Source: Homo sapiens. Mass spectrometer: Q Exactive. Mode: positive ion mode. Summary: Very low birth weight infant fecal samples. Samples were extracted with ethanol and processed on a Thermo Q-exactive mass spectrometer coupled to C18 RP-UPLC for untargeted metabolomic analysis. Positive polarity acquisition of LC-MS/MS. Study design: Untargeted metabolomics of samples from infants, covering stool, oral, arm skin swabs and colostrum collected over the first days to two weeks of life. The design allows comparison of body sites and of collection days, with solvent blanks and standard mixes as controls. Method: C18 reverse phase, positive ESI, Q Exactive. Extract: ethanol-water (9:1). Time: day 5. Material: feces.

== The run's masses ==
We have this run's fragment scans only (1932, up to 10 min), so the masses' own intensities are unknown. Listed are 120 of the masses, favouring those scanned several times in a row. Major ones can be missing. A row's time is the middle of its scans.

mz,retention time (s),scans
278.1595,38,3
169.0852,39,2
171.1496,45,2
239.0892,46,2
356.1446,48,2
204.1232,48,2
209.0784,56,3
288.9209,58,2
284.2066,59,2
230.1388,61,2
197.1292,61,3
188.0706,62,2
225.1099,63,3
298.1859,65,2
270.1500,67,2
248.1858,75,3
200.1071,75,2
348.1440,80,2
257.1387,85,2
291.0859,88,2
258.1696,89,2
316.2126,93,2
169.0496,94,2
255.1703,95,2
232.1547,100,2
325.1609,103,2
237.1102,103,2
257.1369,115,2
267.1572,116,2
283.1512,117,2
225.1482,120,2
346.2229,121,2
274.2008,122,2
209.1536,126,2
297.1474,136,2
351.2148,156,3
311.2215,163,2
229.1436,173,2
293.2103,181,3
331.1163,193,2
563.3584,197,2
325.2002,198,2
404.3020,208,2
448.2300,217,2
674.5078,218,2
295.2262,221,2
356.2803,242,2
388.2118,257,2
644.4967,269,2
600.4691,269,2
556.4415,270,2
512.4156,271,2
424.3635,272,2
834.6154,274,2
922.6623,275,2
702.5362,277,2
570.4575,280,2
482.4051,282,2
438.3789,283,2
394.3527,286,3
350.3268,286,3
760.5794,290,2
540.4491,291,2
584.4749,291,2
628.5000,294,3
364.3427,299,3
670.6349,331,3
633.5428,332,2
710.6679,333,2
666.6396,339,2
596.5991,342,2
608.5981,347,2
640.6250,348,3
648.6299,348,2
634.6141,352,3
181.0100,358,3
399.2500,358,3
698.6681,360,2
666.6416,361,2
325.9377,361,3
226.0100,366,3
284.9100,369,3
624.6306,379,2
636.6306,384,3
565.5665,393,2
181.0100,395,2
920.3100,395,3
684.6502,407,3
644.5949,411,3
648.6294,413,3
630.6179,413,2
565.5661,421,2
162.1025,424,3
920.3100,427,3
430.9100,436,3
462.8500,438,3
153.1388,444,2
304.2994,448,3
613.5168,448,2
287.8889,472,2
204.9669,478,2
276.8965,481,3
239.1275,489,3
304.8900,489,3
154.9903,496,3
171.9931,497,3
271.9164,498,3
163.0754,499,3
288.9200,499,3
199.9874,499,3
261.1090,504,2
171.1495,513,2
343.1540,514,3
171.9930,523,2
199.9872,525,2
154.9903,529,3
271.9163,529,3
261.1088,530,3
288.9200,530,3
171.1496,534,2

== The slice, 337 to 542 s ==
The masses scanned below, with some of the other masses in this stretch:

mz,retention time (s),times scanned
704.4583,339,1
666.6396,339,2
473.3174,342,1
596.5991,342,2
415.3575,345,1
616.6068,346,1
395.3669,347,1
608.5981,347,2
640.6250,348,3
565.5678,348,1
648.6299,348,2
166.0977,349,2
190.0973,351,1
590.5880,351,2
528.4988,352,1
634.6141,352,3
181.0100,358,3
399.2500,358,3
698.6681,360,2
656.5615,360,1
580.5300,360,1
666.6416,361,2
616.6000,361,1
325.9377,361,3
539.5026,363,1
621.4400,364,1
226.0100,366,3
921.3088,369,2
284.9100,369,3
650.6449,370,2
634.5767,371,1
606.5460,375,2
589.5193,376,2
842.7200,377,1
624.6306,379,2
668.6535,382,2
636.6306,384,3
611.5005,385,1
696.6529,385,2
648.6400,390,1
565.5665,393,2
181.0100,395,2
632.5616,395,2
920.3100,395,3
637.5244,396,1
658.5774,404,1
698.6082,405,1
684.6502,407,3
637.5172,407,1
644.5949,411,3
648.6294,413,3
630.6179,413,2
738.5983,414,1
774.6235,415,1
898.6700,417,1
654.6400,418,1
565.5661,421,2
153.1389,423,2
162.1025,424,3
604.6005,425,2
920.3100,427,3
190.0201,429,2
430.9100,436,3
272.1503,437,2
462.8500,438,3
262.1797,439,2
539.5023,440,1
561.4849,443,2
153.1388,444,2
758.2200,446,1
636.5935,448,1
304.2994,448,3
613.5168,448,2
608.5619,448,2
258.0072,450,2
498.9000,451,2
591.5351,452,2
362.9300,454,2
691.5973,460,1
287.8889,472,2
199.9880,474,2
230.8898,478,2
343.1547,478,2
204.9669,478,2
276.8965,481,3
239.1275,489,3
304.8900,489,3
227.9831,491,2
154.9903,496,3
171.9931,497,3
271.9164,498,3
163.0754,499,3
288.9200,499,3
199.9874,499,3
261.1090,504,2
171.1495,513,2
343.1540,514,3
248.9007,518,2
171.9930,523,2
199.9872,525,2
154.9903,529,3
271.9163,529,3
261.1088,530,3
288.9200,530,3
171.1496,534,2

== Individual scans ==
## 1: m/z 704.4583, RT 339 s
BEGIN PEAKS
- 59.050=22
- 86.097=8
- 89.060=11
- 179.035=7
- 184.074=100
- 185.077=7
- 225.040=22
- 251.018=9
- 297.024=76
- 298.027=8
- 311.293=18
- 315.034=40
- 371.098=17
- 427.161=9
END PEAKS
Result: Low-mass fragments fit 89.060 C4H9O2+, 86.097 C5H12N+, 59.050 C3H7O+.

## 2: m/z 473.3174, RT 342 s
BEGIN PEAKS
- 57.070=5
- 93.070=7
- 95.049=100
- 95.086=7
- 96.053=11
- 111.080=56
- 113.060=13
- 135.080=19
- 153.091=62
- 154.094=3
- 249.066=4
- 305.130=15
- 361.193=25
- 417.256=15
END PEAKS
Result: Ion formula C29H46O3P+; adduct and structure open. A better scan would help confirm this.

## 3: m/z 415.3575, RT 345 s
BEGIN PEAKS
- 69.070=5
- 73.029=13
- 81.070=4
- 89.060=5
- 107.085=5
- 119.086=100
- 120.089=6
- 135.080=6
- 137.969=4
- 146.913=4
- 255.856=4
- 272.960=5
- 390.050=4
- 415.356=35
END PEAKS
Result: Best ion formula, uncertain: C28H47O2+.
Peak assignments: m/z 415.356 precursor; m/z 135.080 C9H11O+; m/z 119.086 C9H11+; m/z 107.085 C8H11+; m/z 81.070 C6H9+; m/z 73.029 C3H5O2+; m/z 69.070 C5H9+

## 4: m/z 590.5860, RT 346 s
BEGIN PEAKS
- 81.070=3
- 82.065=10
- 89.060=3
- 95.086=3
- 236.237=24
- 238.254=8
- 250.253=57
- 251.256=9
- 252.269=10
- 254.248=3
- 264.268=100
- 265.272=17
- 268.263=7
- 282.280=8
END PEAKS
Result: Lipid: Cer 39:1;O2 (C39H77NO3, [M+H-H2O]+).
Peak assignments: m/z 282.280 C18H36NO+; m/z 268.263 C17H34NO+; m/z 264.268 C18H34N+; m/z 252.269 C17H34N+; m/z 250.253 C17H32N+; m/z 238.254 C16H32N+; m/z 236.237 C16H30N+; m/z 82.065 C5H8N+

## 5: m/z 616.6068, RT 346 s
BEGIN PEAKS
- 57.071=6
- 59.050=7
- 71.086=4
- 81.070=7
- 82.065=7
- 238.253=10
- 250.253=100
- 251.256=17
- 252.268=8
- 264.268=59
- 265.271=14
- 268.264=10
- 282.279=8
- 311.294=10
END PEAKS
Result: Tentatively the lipid Cer 41:2;O2 (C41H79NO3, [M+H-H2O]+).
Peak assignments: m/z 311.294 C20H39O2+; m/z 282.279 C18H36NO+; m/z 268.264 C17H34NO+; m/z 264.268 C18H34N+; m/z 252.268 C17H34N+; m/z 250.253 C17H32N+; m/z 238.253 C16H32N+; m/z 82.065 C5H8N+; m/z 81.070 C6H9+; m/z 59.050 C3H7O+; m/z 57.071 C4H9+

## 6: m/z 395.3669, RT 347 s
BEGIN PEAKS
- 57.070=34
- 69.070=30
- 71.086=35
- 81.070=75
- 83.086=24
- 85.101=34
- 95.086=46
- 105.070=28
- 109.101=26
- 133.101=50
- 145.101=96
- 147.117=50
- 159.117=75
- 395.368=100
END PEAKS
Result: Likely formula C29H50O2 ([M+H-2H2O]+, ion C29H47+).
Peak assignments: m/z 395.368 precursor; m/z 159.117 C12H15+; m/z 147.117 C11H15+; m/z 145.101 C11H13+; m/z 133.101 C10H13+; m/z 109.101 C8H13+; m/z 105.070 C8H9+; m/z 95.086 C7H11+; m/z 85.101 C6H13+; m/z 83.086 C6H11+; m/z 81.070 C6H9+; m/z 71.086 C5H11+; m/z 69.070 C5H9+; m/z 57.070 C4H9+

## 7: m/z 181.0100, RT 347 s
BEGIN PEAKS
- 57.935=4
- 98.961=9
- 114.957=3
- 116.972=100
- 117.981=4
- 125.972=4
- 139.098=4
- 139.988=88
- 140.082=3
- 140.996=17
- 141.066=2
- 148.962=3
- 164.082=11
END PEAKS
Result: Reads as inorganic or metal-containing ion. A better scan would help confirm this.

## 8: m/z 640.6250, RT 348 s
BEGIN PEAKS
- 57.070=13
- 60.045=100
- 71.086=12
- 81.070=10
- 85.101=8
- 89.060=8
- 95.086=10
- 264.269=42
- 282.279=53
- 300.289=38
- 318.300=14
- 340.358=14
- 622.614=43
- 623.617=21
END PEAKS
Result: Tentatively the lipid Cer 40:0;O3 (C40H81NO4, [M+H]+).
Peak assignments: m/z 622.614 C40H80NO3+ (H2O lost); m/z 340.358 C22H46NO+; m/z 318.300 C18H40NO3+; m/z 300.289 C18H38NO2+; m/z 282.279 C18H36NO+; m/z 264.269 C18H34N+; m/z 95.086 C7H11+; m/z 85.101 C6H13+; m/z 81.070 C6H9+; m/z 71.086 C5H11+; m/z 60.045 C2H6NO+; m/z 57.070 C4H9+

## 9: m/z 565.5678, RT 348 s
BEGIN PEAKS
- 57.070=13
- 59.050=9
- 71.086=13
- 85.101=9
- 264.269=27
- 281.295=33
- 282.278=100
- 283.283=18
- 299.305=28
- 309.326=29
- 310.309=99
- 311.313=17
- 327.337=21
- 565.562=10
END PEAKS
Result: Likely N-[2-(hexadecanoylamino)ethyl]octadecanamide, CCCCCCCCCCCCCCCCCC(=O)NCCNC(=O)CCCCCCCCCCCCCCC or a close isomer (C36H72N2O2, [M+H]+).
Peak assignments: m/z 565.562 precursor; m/z 327.337 C20H43N2O+; m/z 310.309 C20H40NO+; m/z 309.326 C20H41N2+; m/z 299.305 C18H39N2O+; m/z 282.278 C18H36NO+; m/z 281.295 C18H37N2+; m/z 264.269 C18H34N+; m/z 85.101 C6H13+; m/z 71.086 C5H11+; m/z 59.050 C3H7O+; m/z 57.070 C4H9+

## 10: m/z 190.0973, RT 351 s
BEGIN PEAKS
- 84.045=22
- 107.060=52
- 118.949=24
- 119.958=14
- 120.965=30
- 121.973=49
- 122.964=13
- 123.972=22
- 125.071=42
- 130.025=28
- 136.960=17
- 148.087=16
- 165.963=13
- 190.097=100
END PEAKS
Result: Likely formula C10H11N3O ([M+H]+, ion C10H12N3O+).

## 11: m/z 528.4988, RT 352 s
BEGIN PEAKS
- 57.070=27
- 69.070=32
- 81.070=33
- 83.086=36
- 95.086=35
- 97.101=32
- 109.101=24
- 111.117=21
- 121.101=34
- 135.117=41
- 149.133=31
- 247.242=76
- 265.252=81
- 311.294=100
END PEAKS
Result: Best ion formula, uncertain: C32H66NO4+. This ion alone may not settle the call.
Peak assignments: m/z 311.294 C20H39O2+; m/z 265.252 C18H33O+; m/z 247.242 C18H31+; m/z 149.133 C11H17+; m/z 135.117 C10H15+; m/z 121.101 C9H13+; m/z 111.117 C8H15+; m/z 109.101 C8H13+; m/z 97.101 C7H13+; m/z 95.086 C7H11+; m/z 83.086 C6H11+; m/z 81.070 C6H9+; m/z 69.070 C5H9+; m/z 57.070 C4H9+

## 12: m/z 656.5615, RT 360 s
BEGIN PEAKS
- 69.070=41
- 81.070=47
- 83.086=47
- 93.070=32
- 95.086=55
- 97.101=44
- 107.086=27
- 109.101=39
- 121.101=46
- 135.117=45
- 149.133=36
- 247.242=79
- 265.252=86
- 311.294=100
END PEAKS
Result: Candidate ion formulas, none certain: C42H74NO4+, score 0.55. Assuming C42H74NO4+: fragments: 311.294 C20H39O2+, 265.252 C18H33O+, 247.242 C18H31+, 149.133 C11H17+, 135.117 C10H15+, 121.101 C9H13+, 109.101 C8H13+, 107.086 C8H11+, 97.101 C7H13+, 95.086 C7H11+, 93.070 C7H9+, 83.086 C6H11+, 81.070 C6H9+, 69.070 C5H9+.

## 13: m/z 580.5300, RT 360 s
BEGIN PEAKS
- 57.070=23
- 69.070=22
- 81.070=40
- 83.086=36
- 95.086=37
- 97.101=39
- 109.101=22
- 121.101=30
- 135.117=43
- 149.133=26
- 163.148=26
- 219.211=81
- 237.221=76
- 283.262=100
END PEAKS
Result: Best ion formula, uncertain: C36H70NO4+.
Peak assignments: m/z 283.262 C18H35O2+; m/z 237.221 C16H29O+; m/z 219.211 C16H27+; m/z 163.148 C12H19+; m/z 149.133 C11H17+; m/z 135.117 C10H15+; m/z 121.101 C9H13+; m/z 109.101 C8H13+; m/z 97.101 C7H13+; m/z 95.086 C7H11+; m/z 83.086 C6H11+; m/z 81.070 C6H9+; m/z 69.070 C5H9+; m/z 57.070 C4H9+

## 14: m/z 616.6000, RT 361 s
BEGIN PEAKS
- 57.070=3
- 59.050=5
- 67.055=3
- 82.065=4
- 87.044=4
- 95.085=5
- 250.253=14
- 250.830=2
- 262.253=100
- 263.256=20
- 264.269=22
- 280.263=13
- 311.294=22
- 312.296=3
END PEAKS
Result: Tentatively the lipid Cer 41:2;O2 (C41H79NO3, [M+H-H2O]+).
Peak assignments: m/z 311.294 C20H39O2+; m/z 280.263 C18H34NO+; m/z 264.269 C18H34N+; m/z 262.253 C18H32N+; m/z 250.253 C17H32N+; m/z 95.085 C7H11+; m/z 59.050 C3H7O+

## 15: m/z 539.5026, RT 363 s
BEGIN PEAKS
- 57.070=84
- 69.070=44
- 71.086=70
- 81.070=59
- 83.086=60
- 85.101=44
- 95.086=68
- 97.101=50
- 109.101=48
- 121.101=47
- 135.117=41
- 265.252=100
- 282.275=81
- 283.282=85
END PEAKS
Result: Ion formula C34H67O4+; adduct and structure open. A better scan would help confirm this.
Peak assignments: m/z 265.252 C18H33O+; m/z 135.117 C10H15+; m/z 121.101 C9H13+; m/z 109.101 C8H13+; m/z 97.101 C7H13+; m/z 95.086 C7H11+; m/z 85.101 C6H13+; m/z 83.086 C6H11+; m/z 81.070 C6H9+; m/z 71.086 C5H11+; m/z 69.070 C5H9+; m/z 57.070 C4H9+

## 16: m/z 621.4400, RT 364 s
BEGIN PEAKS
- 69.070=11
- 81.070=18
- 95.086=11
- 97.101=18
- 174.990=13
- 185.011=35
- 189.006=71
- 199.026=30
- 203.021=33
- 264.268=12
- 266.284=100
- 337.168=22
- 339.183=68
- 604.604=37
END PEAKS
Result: Low-mass fragments fit 97.101 C7H13+, 95.086 C7H11+, 81.070 C6H9+, 69.070 C5H9+.

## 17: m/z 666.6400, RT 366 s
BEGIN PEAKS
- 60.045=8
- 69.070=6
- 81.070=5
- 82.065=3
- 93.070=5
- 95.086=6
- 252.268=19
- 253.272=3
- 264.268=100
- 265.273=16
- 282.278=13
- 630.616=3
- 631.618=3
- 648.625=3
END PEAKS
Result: Probably Cer 42:1;O3, C42H83NO4, as [M+H]+.
Peak assignments: m/z 282.278 C18H36NO+; m/z 264.268 C18H34N+; m/z 252.268 C17H34N+; m/z 95.086 C7H11+; m/z 93.070 C7H9+; m/z 81.070 C6H9+; m/z 69.070 C5H9+; m/z 60.045 C2H6NO+

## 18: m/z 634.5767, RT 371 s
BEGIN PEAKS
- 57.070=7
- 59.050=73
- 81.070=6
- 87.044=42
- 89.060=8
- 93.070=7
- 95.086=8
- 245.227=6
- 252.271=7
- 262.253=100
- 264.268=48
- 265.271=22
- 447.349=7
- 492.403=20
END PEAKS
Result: Tentatively the lipid Cer 40:3;O3 (C40H75NO4, [M+H]+).
Peak assignments: m/z 492.403 C30H54NO4+; m/z 264.268 C18H34N+; m/z 262.253 C18H32N+; m/z 245.227 C18H29+; m/z 95.086 C7H11+; m/z 93.070 C7H9+; m/z 87.044 C4H7O2+; m/z 81.070 C6H9+; m/z 59.050 C3H7O+; m/z 57.070 C4H9+

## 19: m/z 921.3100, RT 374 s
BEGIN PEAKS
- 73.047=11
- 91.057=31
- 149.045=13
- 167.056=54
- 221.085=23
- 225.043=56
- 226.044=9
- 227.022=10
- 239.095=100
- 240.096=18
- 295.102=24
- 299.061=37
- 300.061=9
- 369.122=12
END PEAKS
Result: Reads as siloxane background ion.

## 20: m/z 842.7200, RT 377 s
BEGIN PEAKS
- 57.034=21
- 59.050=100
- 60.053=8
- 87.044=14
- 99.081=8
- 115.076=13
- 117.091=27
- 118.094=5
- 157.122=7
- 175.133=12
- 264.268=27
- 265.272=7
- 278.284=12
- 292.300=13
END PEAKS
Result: Best ion formula, uncertain: C51H97NNaO6+. This ion alone may not settle the call.
Peak assignments: m/z 264.268 C18H34N+; m/z 175.133 C9H19O3+; m/z 157.122 C9H17O2+; m/z 117.091 C6H13O2+; m/z 115.076 C6H11O2+; m/z 99.081 C6H11O+; m/z 87.044 C4H7O2+; m/z 59.050 C3H7O+; m/z 57.034 C3H5O+

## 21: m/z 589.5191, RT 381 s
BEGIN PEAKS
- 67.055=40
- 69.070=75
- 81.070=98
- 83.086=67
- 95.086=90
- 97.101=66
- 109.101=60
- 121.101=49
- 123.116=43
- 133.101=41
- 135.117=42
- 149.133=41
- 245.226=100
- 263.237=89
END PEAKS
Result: Best ion formula, uncertain: C38H69O4+.
Peak assignments: m/z 263.237 C18H31O+; m/z 245.226 C18H29+; m/z 149.133 C11H17+; m/z 135.117 C10H15+; m/z 133.101 C10H13+; m/z 123.116 C9H15+; m/z 121.101 C9H13+; m/z 109.101 C8H13+; m/z 97.101 C7H13+; m/z 95.086 C7H11+; m/z 83.086 C6H11+; m/z 81.070 C6H9+; m/z 69.070 C5H9+; m/z 67.055 C5H7+

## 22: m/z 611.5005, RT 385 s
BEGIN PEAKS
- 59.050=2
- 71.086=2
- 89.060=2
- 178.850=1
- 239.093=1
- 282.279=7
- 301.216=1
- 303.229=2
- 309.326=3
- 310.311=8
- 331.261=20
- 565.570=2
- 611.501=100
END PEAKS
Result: Likely formula C38H68O4 ([M+Na]+, ion C38H68NaO4+). Likely class: Fatty Acyls. This ion alone may not settle the call.
Peak assignments: m/z 611.501 precursor; m/z 331.261 C20H36NaO2+; m/z 303.229 C18H32NaO2+; m/z 301.216 C20H29O2+; m/z 71.086 C5H11+; m/z 59.050 C3H7O+

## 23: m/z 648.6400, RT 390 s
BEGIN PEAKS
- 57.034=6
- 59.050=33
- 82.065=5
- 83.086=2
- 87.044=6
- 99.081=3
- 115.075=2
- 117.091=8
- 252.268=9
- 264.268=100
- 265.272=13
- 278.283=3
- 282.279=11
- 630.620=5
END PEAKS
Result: Low-mass fragments fit 87.044 C4H7O2+, 82.065 C5H8N+, 59.050 C3H7O+, 57.034 C3H5O+.

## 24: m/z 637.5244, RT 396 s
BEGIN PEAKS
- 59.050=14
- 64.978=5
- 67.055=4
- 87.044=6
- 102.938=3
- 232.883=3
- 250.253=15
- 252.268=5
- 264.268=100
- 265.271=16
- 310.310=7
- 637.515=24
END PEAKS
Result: Candidate ion formulas, none certain: C34H74N2O6P+, score 0.11. Low-mass fragments fit 87.044 C4H7O2+, 59.050 C3H7O+.

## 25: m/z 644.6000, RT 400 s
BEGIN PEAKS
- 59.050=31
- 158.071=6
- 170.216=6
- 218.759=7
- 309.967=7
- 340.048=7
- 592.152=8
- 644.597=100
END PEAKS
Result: Tentatively the lipid Cer 40:1;O2 (C40H79NO3, [M+Na]+). This ion alone may not settle the call.
Peak assignments: m/z 644.597 precursor; m/z 59.050 C3H7O+

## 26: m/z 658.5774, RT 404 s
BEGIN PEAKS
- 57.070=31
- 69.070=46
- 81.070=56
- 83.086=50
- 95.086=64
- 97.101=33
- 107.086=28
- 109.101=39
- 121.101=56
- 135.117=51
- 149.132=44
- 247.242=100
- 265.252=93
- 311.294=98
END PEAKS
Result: Candidate ion formulas, none certain: C42H76NO4+, score 0.65. The first would be C42H72O4 as [M+NH4]+. Assuming C42H76NO4+: assigned ions: 311.294 C20H39O2+, 265.252 C18H33O+, 247.242 C18H31+, 149.132 C11H17+, 135.117 C10H15+, 121.101 C9H13+, 109.101 C8H13+, 107.086 C8H11+, 97.101 C7H13+, 95.086 C7H11+, 83.086 C6H11+, 81.070 C6H9+, 69.070 C5H9+, 57.070 C4H9+.

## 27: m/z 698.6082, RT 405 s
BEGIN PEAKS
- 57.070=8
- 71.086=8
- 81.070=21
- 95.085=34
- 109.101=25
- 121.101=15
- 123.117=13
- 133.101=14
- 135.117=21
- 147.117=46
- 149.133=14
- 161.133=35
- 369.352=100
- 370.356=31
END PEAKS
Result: Likely formula C45H76O4 ([M+NH4]+, ion C45H80NO4+).
Peak assignments: m/z 369.352 C27H45+; m/z 161.133 C12H17+; m/z 149.133 C11H17+; m/z 147.117 C11H15+; m/z 135.117 C10H15+; m/z 133.101 C10H13+; m/z 123.117 C9H15+; m/z 121.101 C9H13+; m/z 109.101 C8H13+; m/z 95.085 C7H11+; m/z 81.070 C6H9+; m/z 71.086 C5H11+; m/z 57.070 C4H9+

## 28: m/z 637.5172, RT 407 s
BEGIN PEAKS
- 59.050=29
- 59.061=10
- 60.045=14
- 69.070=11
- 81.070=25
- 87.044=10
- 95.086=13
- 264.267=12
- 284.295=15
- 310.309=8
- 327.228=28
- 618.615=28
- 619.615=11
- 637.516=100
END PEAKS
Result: Low-mass fragments fit 95.086 C7H11+, 87.044 C4H7O2+, 81.070 C6H9+, 69.070 C5H9+, 60.045 C2H6NO+, 59.061 C2H7N2+, 59.050 C3H7O+.

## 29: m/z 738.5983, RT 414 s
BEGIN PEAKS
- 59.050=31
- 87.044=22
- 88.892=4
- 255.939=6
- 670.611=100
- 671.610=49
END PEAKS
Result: Low-mass fragments fit 87.044 C4H7O2+, 59.050 C3H7O+.

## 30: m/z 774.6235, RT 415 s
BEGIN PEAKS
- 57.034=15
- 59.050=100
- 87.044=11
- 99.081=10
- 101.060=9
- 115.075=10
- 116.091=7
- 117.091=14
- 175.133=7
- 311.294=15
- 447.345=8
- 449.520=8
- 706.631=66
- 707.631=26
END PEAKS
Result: Low-mass fragments fit 87.044 C4H7O2+, 59.050 C3H7O+, 57.034 C3H5O+.

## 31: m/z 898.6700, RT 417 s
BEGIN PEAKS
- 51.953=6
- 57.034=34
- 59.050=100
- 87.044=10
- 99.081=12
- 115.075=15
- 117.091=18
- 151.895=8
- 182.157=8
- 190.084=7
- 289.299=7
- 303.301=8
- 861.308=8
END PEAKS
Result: Low-mass fragments fit 87.044 C4H7O2+, 59.050 C3H7O+, 57.034 C3H5O+.

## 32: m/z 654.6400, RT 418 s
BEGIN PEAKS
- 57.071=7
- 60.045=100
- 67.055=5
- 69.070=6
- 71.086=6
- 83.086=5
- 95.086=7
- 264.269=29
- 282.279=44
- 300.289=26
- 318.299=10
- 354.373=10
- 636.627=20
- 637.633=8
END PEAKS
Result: Tentatively the lipid Cer 41:0;O3 (C41H83NO4, [M+H]+).
Peak assignments: m/z 636.627 C41H82NO3+ (H2O lost); m/z 354.373 C23H48NO+; m/z 318.299 C18H40NO3+; m/z 300.289 C18H38NO2+; m/z 282.279 C18H36NO+; m/z 264.269 C18H34N+; m/z 95.086 C7H11+; m/z 83.086 C6H11+; m/z 71.086 C5H11+; m/z 69.070 C5H9+; m/z 67.055 C5H7+; m/z 60.045 C2H6NO+; m/z 57.071 C4H9+

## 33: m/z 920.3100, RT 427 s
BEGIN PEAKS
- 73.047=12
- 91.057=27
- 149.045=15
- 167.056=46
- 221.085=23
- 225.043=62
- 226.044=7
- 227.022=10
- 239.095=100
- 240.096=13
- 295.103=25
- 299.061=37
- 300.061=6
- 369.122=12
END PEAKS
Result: Reads as siloxane background ion.

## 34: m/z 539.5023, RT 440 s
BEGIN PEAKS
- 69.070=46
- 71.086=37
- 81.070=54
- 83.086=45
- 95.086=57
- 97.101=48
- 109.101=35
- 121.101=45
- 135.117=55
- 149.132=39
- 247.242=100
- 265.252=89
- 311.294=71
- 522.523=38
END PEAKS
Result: Best ion formula, uncertain: C34H67O4+. Likely class: Fatty Acyls.
Peak assignments: m/z 311.294 C20H39O2+; m/z 265.252 C18H33O+; m/z 247.242 C18H31+; m/z 149.132 C11H17+; m/z 135.117 C10H15+; m/z 121.101 C9H13+; m/z 109.101 C8H13+; m/z 97.101 C7H13+; m/z 95.086 C7H11+; m/z 83.086 C6H11+; m/z 81.070 C6H9+; m/z 71.086 C5H11+; m/z 69.070 C5H9+

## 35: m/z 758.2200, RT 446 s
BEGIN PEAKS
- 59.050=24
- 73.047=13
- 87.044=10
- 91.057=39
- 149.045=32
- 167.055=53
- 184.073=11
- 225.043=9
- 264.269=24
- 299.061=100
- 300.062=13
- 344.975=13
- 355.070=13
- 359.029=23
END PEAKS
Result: Reads as siloxane background ion.

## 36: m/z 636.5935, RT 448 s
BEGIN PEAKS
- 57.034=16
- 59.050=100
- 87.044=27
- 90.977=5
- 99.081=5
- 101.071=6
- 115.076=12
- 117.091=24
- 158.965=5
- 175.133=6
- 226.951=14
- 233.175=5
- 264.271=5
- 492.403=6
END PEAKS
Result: Candidate ion formulas, none certain: C40H78NO4+, score 0.80. Assuming C40H78NO4+: peaks explained: 264.271 C18H34N+, 233.175 C12H25O4+, 175.133 C9H19O3+, 117.091 C6H13O2+, 115.076 C6H11O2+, 99.081 C6H11O+, 87.044 C4H7O2+, 59.050 C3H7O+, 57.034 C3H5O+.

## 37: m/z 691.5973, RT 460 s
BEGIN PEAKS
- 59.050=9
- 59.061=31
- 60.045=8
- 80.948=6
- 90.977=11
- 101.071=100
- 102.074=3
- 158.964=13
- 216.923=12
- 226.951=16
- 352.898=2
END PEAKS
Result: Low-mass fragments fit 101.071 C4H9N2O+, 60.045 C2H6NO+, 59.061 C2H7N2+, 59.050 C3H7O+.

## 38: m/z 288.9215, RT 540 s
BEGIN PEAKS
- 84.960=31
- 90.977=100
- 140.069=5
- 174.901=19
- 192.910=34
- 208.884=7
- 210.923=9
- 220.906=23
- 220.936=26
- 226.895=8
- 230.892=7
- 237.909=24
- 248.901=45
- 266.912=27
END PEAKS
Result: Reads as inorganic or metal-containing ion.

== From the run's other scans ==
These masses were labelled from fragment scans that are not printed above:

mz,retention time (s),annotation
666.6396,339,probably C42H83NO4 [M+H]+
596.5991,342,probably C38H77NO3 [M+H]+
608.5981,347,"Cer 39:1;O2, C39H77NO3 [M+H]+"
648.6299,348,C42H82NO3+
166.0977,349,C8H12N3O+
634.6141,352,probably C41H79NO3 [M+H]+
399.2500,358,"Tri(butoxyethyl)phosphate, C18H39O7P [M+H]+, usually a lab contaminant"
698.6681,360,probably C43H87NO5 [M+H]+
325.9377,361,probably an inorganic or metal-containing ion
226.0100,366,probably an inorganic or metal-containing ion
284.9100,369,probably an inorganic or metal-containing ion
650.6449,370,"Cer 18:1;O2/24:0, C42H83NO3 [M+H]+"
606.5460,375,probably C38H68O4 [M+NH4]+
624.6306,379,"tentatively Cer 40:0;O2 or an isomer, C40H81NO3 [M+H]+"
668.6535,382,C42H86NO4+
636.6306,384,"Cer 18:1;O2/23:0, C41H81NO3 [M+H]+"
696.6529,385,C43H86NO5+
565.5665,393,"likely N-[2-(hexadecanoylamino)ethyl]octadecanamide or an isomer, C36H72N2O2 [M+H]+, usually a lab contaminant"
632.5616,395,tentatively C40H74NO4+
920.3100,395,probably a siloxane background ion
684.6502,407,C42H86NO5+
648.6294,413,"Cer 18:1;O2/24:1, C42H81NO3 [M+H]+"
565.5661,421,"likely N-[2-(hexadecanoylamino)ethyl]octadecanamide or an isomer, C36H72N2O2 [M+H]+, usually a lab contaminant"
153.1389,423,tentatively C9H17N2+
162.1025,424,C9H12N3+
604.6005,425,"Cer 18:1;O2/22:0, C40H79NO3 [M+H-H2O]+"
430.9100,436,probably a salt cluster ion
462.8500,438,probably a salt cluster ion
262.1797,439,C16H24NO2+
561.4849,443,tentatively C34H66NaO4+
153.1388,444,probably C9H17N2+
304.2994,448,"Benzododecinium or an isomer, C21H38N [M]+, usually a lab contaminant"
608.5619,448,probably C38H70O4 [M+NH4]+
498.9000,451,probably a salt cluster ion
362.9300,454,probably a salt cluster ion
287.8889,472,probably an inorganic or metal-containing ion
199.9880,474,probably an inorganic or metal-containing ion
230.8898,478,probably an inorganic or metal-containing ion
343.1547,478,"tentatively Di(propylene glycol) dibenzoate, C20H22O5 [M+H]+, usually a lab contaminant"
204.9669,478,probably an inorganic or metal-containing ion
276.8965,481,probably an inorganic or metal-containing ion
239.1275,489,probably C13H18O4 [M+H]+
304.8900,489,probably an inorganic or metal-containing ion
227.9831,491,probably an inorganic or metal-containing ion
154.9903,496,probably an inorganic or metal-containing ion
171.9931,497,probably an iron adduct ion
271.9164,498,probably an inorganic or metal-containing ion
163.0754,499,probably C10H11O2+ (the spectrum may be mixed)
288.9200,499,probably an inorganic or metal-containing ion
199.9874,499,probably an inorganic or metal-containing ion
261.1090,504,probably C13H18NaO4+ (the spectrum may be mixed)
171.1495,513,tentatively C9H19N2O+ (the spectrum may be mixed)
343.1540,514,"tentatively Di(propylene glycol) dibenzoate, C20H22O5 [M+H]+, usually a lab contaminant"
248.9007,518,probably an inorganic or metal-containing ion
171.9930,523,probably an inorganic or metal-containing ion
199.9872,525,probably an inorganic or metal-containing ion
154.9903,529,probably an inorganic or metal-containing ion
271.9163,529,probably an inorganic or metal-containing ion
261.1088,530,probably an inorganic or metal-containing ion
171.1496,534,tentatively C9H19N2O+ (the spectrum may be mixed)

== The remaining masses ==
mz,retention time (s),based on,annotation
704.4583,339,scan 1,not assigned
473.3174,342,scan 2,probably C29H46O3P+
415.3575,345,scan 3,tentatively C28H47O2+
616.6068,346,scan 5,"tentatively Cer 41:2;O2, C41H79NO3 [M+H-H2O]+"
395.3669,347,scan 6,probably C29H50O2 [M+H-2H2O]+
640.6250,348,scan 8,"tentatively Cer 40:0;O3, C40H81NO4 [M+H]+"
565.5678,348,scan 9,"likely N-[2-(hexadecanoylamino)ethyl]octadecanamide or an isomer, C36H72N2O2 [M+H]+, usually a lab contaminant"
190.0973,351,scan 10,probably C10H11N3O [M+H]+
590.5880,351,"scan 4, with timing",probably [M+H-H2O]+ of the molecule that gives 608.5981 (Cer 39:1;O2)
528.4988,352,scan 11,tentatively C32H66NO4+
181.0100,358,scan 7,probably an inorganic or metal-containing ion
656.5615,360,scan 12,not assigned
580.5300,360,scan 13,tentatively C36H70NO4+
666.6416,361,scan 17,"likely Cer 42:1;O3, C42H83NO4 [M+H]+"
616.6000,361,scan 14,"tentatively Cer 41:2;O2, C41H79NO3 [M+H-H2O]+"
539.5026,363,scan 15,probably C34H67O4+
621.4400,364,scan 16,not assigned
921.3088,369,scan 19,probably a siloxane background ion
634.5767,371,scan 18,"tentatively Cer 40:3;O3, C40H75NO4 [M+H]+"
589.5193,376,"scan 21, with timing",probably [M+H]+ of the molecule that gives 606.5460 (C38H68O4)
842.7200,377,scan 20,tentatively C51H97NNaO6+
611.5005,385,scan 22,probably C38H68O4 [M+Na]+
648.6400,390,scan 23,not assigned
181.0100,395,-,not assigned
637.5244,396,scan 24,not assigned
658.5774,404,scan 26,not assigned
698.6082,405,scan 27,probably C45H76O4 [M+NH4]+
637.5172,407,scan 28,not assigned
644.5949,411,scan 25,"tentatively Cer 40:1;O2, C40H79NO3 [M+Na]+"
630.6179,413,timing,probably [M+H-H2O]+ of the molecule that gives 648.6294 (Cer 18:1;O2/24:1)
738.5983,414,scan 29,not assigned
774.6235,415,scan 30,not assigned
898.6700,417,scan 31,not assigned
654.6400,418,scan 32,"tentatively Cer 41:0;O3, C41H83NO4 [M+H]+"
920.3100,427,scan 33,probably a siloxane background ion
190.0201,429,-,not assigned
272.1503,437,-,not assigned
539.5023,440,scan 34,tentatively C34H67O4+
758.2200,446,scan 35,probably a siloxane background ion
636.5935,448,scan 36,not assigned
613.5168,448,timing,probably [M+Na]+ of the molecule that gives 608.5619 (C38H70O4)
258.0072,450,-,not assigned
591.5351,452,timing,probably [M+H]+ of the molecule that gives 608.5619 (C38H70O4)
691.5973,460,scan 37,not assigned
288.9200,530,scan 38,probably an inorganic or metal-containing ion

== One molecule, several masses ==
- At 347 s, 2 masses probably come from one molecule, Cer 39:1;O2 (C39H77NO3): 608.5981 [M+H]+ and 590.5880 [M+H-H2O]+.
- At 375 s, 2 masses probably come from one molecule, C38H68O4: 606.5460 [M+NH4]+ and 589.5193 [M+H]+.
- At 413 s, 2 masses probably come from one molecule, Cer 18:1;O2/24:1 (C42H81NO3): 648.6294 [M+H]+ and 630.6179 [M+H-H2O]+.
- At 448 s, 3 masses probably come from one molecule, C38H70O4: 608.5619 [M+NH4]+, 591.5351 [M+H]+ and 613.5168 [M+Na]+.